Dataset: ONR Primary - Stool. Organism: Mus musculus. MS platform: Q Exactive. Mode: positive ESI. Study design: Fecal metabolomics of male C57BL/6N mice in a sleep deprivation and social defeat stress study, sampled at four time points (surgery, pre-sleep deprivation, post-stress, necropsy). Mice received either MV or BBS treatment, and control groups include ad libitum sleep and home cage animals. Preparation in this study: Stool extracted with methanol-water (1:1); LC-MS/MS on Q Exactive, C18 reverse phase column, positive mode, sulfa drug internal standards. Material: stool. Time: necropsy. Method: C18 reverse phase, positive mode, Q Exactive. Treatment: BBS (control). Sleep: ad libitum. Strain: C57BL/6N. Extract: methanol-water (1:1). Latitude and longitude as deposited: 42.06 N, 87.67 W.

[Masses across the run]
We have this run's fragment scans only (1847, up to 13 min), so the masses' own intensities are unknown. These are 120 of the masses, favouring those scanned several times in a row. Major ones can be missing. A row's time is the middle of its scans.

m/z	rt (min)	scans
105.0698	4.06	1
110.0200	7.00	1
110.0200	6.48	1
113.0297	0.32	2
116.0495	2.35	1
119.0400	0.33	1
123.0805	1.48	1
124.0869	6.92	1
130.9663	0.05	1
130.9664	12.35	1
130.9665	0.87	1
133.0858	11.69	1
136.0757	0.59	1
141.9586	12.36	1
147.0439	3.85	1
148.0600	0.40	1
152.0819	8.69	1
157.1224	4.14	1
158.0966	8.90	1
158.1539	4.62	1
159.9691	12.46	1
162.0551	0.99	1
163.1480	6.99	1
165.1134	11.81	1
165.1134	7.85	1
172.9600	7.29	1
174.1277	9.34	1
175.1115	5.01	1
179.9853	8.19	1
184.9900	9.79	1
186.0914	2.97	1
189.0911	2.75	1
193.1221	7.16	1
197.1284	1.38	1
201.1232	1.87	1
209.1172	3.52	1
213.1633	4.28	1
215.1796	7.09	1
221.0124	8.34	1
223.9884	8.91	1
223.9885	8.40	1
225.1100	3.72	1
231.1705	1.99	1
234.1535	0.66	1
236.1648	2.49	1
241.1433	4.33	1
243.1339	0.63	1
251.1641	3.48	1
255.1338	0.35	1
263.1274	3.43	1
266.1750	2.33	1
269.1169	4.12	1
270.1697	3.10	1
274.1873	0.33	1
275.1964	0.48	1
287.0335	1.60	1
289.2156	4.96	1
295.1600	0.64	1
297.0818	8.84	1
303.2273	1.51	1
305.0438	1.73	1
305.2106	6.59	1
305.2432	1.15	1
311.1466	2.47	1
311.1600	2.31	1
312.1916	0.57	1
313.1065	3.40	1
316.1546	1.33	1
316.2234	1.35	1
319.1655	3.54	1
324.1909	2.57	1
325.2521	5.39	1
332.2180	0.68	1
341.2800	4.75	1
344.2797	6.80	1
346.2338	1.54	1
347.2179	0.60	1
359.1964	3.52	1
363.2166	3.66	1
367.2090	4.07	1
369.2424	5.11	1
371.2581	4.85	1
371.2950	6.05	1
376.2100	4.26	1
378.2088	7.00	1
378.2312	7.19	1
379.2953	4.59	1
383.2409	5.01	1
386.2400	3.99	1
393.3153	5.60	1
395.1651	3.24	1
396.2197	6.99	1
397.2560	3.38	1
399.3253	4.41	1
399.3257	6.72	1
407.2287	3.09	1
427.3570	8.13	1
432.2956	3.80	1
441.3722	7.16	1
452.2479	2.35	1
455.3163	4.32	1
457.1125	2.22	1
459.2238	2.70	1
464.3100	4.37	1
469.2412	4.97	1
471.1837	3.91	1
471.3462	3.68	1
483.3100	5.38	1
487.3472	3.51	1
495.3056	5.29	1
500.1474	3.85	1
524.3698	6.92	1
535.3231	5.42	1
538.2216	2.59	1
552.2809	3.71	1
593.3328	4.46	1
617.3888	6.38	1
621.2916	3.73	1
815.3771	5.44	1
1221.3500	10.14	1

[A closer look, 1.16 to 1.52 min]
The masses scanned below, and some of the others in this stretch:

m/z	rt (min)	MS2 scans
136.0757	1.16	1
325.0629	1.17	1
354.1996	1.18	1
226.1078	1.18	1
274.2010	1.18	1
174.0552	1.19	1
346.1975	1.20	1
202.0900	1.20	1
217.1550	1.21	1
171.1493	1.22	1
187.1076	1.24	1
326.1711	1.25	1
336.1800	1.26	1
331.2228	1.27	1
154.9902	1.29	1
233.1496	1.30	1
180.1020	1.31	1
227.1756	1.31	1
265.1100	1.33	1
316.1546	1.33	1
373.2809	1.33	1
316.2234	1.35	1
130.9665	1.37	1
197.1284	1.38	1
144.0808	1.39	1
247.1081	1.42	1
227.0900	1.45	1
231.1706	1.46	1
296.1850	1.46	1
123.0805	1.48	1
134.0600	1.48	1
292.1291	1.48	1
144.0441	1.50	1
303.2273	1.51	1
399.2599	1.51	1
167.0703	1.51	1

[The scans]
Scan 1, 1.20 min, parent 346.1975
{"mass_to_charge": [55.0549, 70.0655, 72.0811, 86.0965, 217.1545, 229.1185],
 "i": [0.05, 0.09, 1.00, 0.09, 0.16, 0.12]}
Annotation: Tentatively Val-Glu-Val, CC(C)C(N)C(=O)NC(CCC(=O)O)C(=O)NC(C(=O)O)C(C)C or a related isomer (C15H27N3O6, [M+H]+). Likely class: Carboxylic acids and derivatives.
Peaks: 55.0549 C4H7+; 70.0655 C4H8N+; 72.0811 C4H10N+; 86.0965 C5H12N+; 217.1545 C10H21N2O3+; 229.1185 C10H17N2O4+

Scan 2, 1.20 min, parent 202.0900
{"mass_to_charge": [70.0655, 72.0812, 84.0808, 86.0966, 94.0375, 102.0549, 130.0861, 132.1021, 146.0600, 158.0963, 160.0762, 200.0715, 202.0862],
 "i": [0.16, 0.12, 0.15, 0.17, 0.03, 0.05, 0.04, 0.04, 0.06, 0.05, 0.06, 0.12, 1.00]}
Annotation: Low-mass fragments fit 130.0861 C6H12NO2+, 102.0549 C4H8NO2+, 86.0966 C5H12N+, 84.0808 C5H10N+, 72.0812 C4H10N+, 70.0655 C4H8N+. Possible markers: 86.0966 (leucine or isoleucine immonium), 84.0808 (lysine or pipecolate immonium), 70.0655 (proline immonium). Candidate ion formulas, none certain: C9H16NO2S+ 0.44. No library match.

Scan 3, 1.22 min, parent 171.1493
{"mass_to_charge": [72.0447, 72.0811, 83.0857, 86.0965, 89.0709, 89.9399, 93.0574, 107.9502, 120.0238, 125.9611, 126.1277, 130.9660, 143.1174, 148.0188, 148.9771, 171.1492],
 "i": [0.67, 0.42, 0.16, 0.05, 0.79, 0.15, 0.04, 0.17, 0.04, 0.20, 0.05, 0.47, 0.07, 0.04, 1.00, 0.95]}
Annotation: Ion formula probably C9H19N2O+.
Peaks: 72.0447 C3H6NO+ loss of C6H13N; 72.0811 C4H10N+ loss of C5H9NO; 83.0857 C6H11+ loss of C3H8N2O; 86.0965 C5H12N+ loss of C4H7NO; 89.0709 C3H9N2O+ loss of C6H10; 126.1277 C8H16N+ loss of CH3NO; 143.1174 C7H15N2O+ loss of C2H4; 171.1492 C9H19N2O+ precursor

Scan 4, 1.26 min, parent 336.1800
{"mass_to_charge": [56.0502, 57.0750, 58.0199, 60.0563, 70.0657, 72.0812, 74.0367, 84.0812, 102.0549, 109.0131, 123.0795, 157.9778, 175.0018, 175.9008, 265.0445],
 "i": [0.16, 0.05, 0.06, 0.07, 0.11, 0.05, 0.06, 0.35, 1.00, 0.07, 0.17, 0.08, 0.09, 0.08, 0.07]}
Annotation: Candidate ion formulas, none certain: C18H26NO5+ 0.76. If C18H26NO5+: peaks explained: 123.0795 C8H11O+, 109.0131 C2H5O5+, 102.0549 C4H8NO2+, 84.0812 C5H10N+, 72.0812 C4H10N+, 70.0657 C4H8N+, 56.0502 C3H6N+. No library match.

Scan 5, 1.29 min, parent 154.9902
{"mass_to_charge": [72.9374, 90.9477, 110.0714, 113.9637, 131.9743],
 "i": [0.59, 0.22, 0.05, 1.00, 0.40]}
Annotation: Reads as inorganic or metal-containing ion.

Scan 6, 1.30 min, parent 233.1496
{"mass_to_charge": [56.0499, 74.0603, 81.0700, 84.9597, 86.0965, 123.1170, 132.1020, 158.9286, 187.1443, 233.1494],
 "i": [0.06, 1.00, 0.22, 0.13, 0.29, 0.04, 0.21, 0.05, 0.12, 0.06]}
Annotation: Likely formula C10H20N2O4 ([M+H]+, ion C10H21N2O4+). Likely class: Carboxylic acids and derivatives.
Peaks: 56.0499 C3H6N+; 74.0603 C3H8NO+; 81.0700 C6H9+; 86.0965 C5H12N+; 123.1170 C9H15+; 132.1020 C6H14NO2+; 187.1443 C9H19N2O2+ loss of CH2O2; 233.1494 C10H21N2O4+ precursor

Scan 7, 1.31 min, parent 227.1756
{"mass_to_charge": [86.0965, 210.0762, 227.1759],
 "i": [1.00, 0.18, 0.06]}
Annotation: Tentatively Leucylleucine, CC(C)CC(N)C(=O)NC(CC(C)C)C(=O)O or a related isomer (C12H24N2O3, [M+H-H2O]+). Likely class: Carboxylic acids and derivatives.
Chance of each structure: Leucylleucine, CC(C)CC(N)C(=O)NC(CC(C)C)C(=O)O as [M+H-H2O]+ (14%); Cyclo(L-leucyl-leucyl), CC(C)CC1NC(=O)C(CC(C)C)NC1=O as [M+H]+ (14%); other (72%)
Peaks: 86.0965 C5H12N+; 227.1759 C12H23N2O2+ precursor

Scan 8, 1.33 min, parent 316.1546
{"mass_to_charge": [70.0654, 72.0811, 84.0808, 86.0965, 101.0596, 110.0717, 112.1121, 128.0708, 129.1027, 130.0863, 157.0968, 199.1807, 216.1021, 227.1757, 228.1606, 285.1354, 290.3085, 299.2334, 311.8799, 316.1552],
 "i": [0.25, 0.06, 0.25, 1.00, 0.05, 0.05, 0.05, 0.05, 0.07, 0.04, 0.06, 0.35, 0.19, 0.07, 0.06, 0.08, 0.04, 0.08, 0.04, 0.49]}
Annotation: Ion formula probably C18H22NO4+. A better scan would help confirm this.
Peaks: 70.0654 C4H8N+; 72.0811 C4H10N+; 84.0808 C5H10N+; 86.0965 C5H12N+; 101.0596 C5H9O2+; 112.1121 C7H14N+; 128.0708 C6H10NO2+; 130.0863 C6H12NO2+; 216.1021 C13H14NO2+; 316.1552 C18H22NO4+ precursor

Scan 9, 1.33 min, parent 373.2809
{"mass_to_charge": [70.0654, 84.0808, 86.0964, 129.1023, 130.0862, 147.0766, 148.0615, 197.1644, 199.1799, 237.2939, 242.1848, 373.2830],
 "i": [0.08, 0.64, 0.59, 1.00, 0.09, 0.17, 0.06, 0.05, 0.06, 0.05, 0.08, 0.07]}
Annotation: Tentatively Leu-Lys-Leu, CC(C)CC(N)C(=O)NC(CCCCN)C(=O)NC(CC(C)C)C(=O)O or a related isomer (C18H36N4O4, [M+H]+). Likely class: Polypeptides.
Peaks: 70.0654 C4H8N+; 84.0808 C5H10N+; 86.0964 C5H12N+; 129.1023 C6H13N2O+; 130.0862 C6H12NO2+; 147.0766 C5H11N2O3+; 197.1644 C11H21N2O+; 199.1799 C11H23N2O+; 373.2830 C18H37N4O4+ precursor

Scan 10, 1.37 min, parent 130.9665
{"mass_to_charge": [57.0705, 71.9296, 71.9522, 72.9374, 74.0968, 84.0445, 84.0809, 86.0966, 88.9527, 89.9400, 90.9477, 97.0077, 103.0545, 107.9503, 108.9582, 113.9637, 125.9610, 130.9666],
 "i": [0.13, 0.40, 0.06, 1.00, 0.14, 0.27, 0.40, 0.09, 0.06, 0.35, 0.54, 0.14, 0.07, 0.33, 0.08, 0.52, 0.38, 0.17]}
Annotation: Reads as inorganic or metal-containing ion.

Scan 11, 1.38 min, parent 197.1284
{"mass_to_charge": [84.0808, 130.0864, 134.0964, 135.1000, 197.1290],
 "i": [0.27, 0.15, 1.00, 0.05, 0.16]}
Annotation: [M+H]+ of C10H16N2O2, probably alpha-Amino-1H-pyrrole-1-hexanoic acid, NC(CCCCn1cccc1)C(=O)O. Likely class: Carboxylic acids and derivatives.
Chance of each structure for C10H16N2O2 [M+H]+: alpha-Amino-1H-pyrrole-1-hexanoic acid, NC(CCCCn1cccc1)C(=O)O (72%); other (28%)
Peaks: 84.0808 C5H10N+; 130.0864 C6H12NO2+ (piece *CCCCC(N)C(=O)O); 134.0964 C9H12N+ loss of CH5NO2; 197.1290 C10H17N2O2+ precursor

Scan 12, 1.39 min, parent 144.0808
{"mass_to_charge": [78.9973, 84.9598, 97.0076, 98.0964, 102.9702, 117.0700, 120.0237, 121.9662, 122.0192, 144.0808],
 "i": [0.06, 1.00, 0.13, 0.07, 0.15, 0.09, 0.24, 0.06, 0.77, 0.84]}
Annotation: Ion formula probably C10H10N+. This ion alone may not settle the call. Much of the strong signal is not assigned to this ion.

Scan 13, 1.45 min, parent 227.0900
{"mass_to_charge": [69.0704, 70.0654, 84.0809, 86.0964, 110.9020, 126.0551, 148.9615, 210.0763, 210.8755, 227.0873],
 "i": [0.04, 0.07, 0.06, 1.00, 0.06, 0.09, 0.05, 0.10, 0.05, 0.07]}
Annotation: Low-mass fragments fit 84.0809 C5H10N+, 70.0654 C4H8N+. Formula: undetermined. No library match.

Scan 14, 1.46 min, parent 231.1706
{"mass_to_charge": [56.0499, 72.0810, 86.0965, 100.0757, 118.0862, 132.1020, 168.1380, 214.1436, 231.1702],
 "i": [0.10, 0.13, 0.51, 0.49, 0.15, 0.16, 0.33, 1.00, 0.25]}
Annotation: Tentatively 2-(5-aminopentanoylamino)-4-methylpentanoic acid, CC(C)CC(NC(=O)CCCCN)C(=O)O or a related isomer (C11H22N2O3, [M+H]+). Likely class: Carboxylic acids and derivatives.
Peaks: 56.0499 C3H6N+; 72.0810 C4H10N+; 86.0965 C5H12N+; 100.0757 C5H10NO+; 118.0862 C5H12NO2+; 132.1020 C6H14NO2+ loss of C5H9NO; 168.1380 C10H18NO+ loss of CH5NO2; 214.1436 C11H20NO3+ loss of NH3; 231.1702 C11H23N2O3+ precursor

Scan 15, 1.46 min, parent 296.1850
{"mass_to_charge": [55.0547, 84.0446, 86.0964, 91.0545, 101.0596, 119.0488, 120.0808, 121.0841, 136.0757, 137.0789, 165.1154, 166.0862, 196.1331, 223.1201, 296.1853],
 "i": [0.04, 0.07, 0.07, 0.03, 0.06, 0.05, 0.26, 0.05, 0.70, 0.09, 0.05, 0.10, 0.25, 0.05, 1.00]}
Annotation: Likely formula C16H25NO4 ([M+H]+, ion C16H26NO4+). A better scan would help confirm this.
Peaks: 55.0547 C4H7+; 84.0446 C4H6NO+; 86.0964 C5H12N+; 91.0545 C7H7+; 101.0596 C5H9O2+; 119.0488 C8H7O+; 120.0808 C8H10N+; 136.0757 C8H10NO+; 166.0862 C9H12NO2+; 196.1331 C11H18NO2+; 296.1853 C16H26NO4+ precursor

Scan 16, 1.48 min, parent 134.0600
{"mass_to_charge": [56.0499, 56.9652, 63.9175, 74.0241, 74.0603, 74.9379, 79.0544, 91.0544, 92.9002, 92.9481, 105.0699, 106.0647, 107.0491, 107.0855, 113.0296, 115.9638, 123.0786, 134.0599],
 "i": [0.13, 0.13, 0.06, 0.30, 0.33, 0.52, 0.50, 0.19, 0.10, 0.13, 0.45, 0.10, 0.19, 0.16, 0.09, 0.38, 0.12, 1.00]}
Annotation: Ion formula probably C8H8NO+.

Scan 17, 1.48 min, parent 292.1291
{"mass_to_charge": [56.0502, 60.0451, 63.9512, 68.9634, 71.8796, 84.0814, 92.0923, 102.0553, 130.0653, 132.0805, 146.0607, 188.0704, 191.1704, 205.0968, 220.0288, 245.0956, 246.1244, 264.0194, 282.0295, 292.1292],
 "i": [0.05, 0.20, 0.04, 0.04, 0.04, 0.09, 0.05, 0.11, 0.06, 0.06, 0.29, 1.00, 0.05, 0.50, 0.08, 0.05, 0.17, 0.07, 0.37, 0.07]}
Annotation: Likely NC(CO)C(=O)NC(Cc1c[nH]c2ccccc12)C(=O)O or a close isomer (C14H17N3O4, [M+H]+). Likely class: Carboxylic acids and derivatives.
Peaks: 56.0502 C3H6N+; 60.0451 C2H6NO+; 84.0814 C5H10N+; 102.0553 C4H8NO2+; 130.0653 C9H8N+; 132.0805 C9H10N+; 146.0607 C9H8NO+; 188.0704 C11H10NO2+; 205.0968 C11H13N2O2+ loss of C3H5NO2; 246.1244 C13H16N3O2+ loss of CH2O2; 292.1292 C14H18N3O4+ precursor

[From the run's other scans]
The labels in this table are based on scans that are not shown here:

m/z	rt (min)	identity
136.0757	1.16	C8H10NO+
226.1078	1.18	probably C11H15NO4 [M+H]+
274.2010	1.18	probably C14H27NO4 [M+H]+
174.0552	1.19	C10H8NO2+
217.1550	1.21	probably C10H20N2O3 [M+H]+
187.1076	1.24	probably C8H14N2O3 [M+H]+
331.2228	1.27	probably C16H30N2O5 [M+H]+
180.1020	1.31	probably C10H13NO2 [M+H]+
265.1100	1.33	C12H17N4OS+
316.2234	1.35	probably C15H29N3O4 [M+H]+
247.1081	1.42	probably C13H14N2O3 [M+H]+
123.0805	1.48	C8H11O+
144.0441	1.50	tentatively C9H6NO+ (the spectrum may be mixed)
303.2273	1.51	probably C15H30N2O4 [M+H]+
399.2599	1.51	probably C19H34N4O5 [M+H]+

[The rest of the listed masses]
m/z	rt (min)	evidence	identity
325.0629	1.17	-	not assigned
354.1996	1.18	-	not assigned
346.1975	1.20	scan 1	tentatively Val-Glu-Val or an isomer, C15H27N3O6 [M+H]+
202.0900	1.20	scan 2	not assigned
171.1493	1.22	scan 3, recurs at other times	tentatively C9H19N2O+ (perhaps background, or a peak's tail)
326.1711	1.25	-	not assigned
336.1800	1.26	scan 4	not assigned
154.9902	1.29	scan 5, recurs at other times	probably an inorganic or metal-containing ion (perhaps background, or a peak's tail)
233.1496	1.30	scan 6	probably C10H20N2O4 [M+H]+
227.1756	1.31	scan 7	tentatively Leucylleucine or an isomer, C12H24N2O3 [M+H-H2O]+
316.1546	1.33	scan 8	tentatively C18H22NO4+
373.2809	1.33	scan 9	tentatively Leu-Lys-Leu or an isomer, C18H36N4O4 [M+H]+
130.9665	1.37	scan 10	probably an inorganic or metal-containing ion
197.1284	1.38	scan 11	likely alpha-Amino-1H-pyrrole-1-hexanoic acid, C10H16N2O2 [M+H]+
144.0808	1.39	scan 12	tentatively C10H10N+ (the spectrum may be mixed)
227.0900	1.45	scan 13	not assigned
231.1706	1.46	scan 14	tentatively 2-(5-aminopentanoylamino)-4-methylpentanoic acid or an isomer, C11H22N2O3 [M+H]+
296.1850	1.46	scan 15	probably C16H25NO4 [M+H]+
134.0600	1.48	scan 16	tentatively C8H8NO+
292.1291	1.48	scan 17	likely NC(CO)C(=O)NC(Cc1c[nH]c2ccccc12)C(=O)O or an isomer, C14H17N3O4 [M+H]+
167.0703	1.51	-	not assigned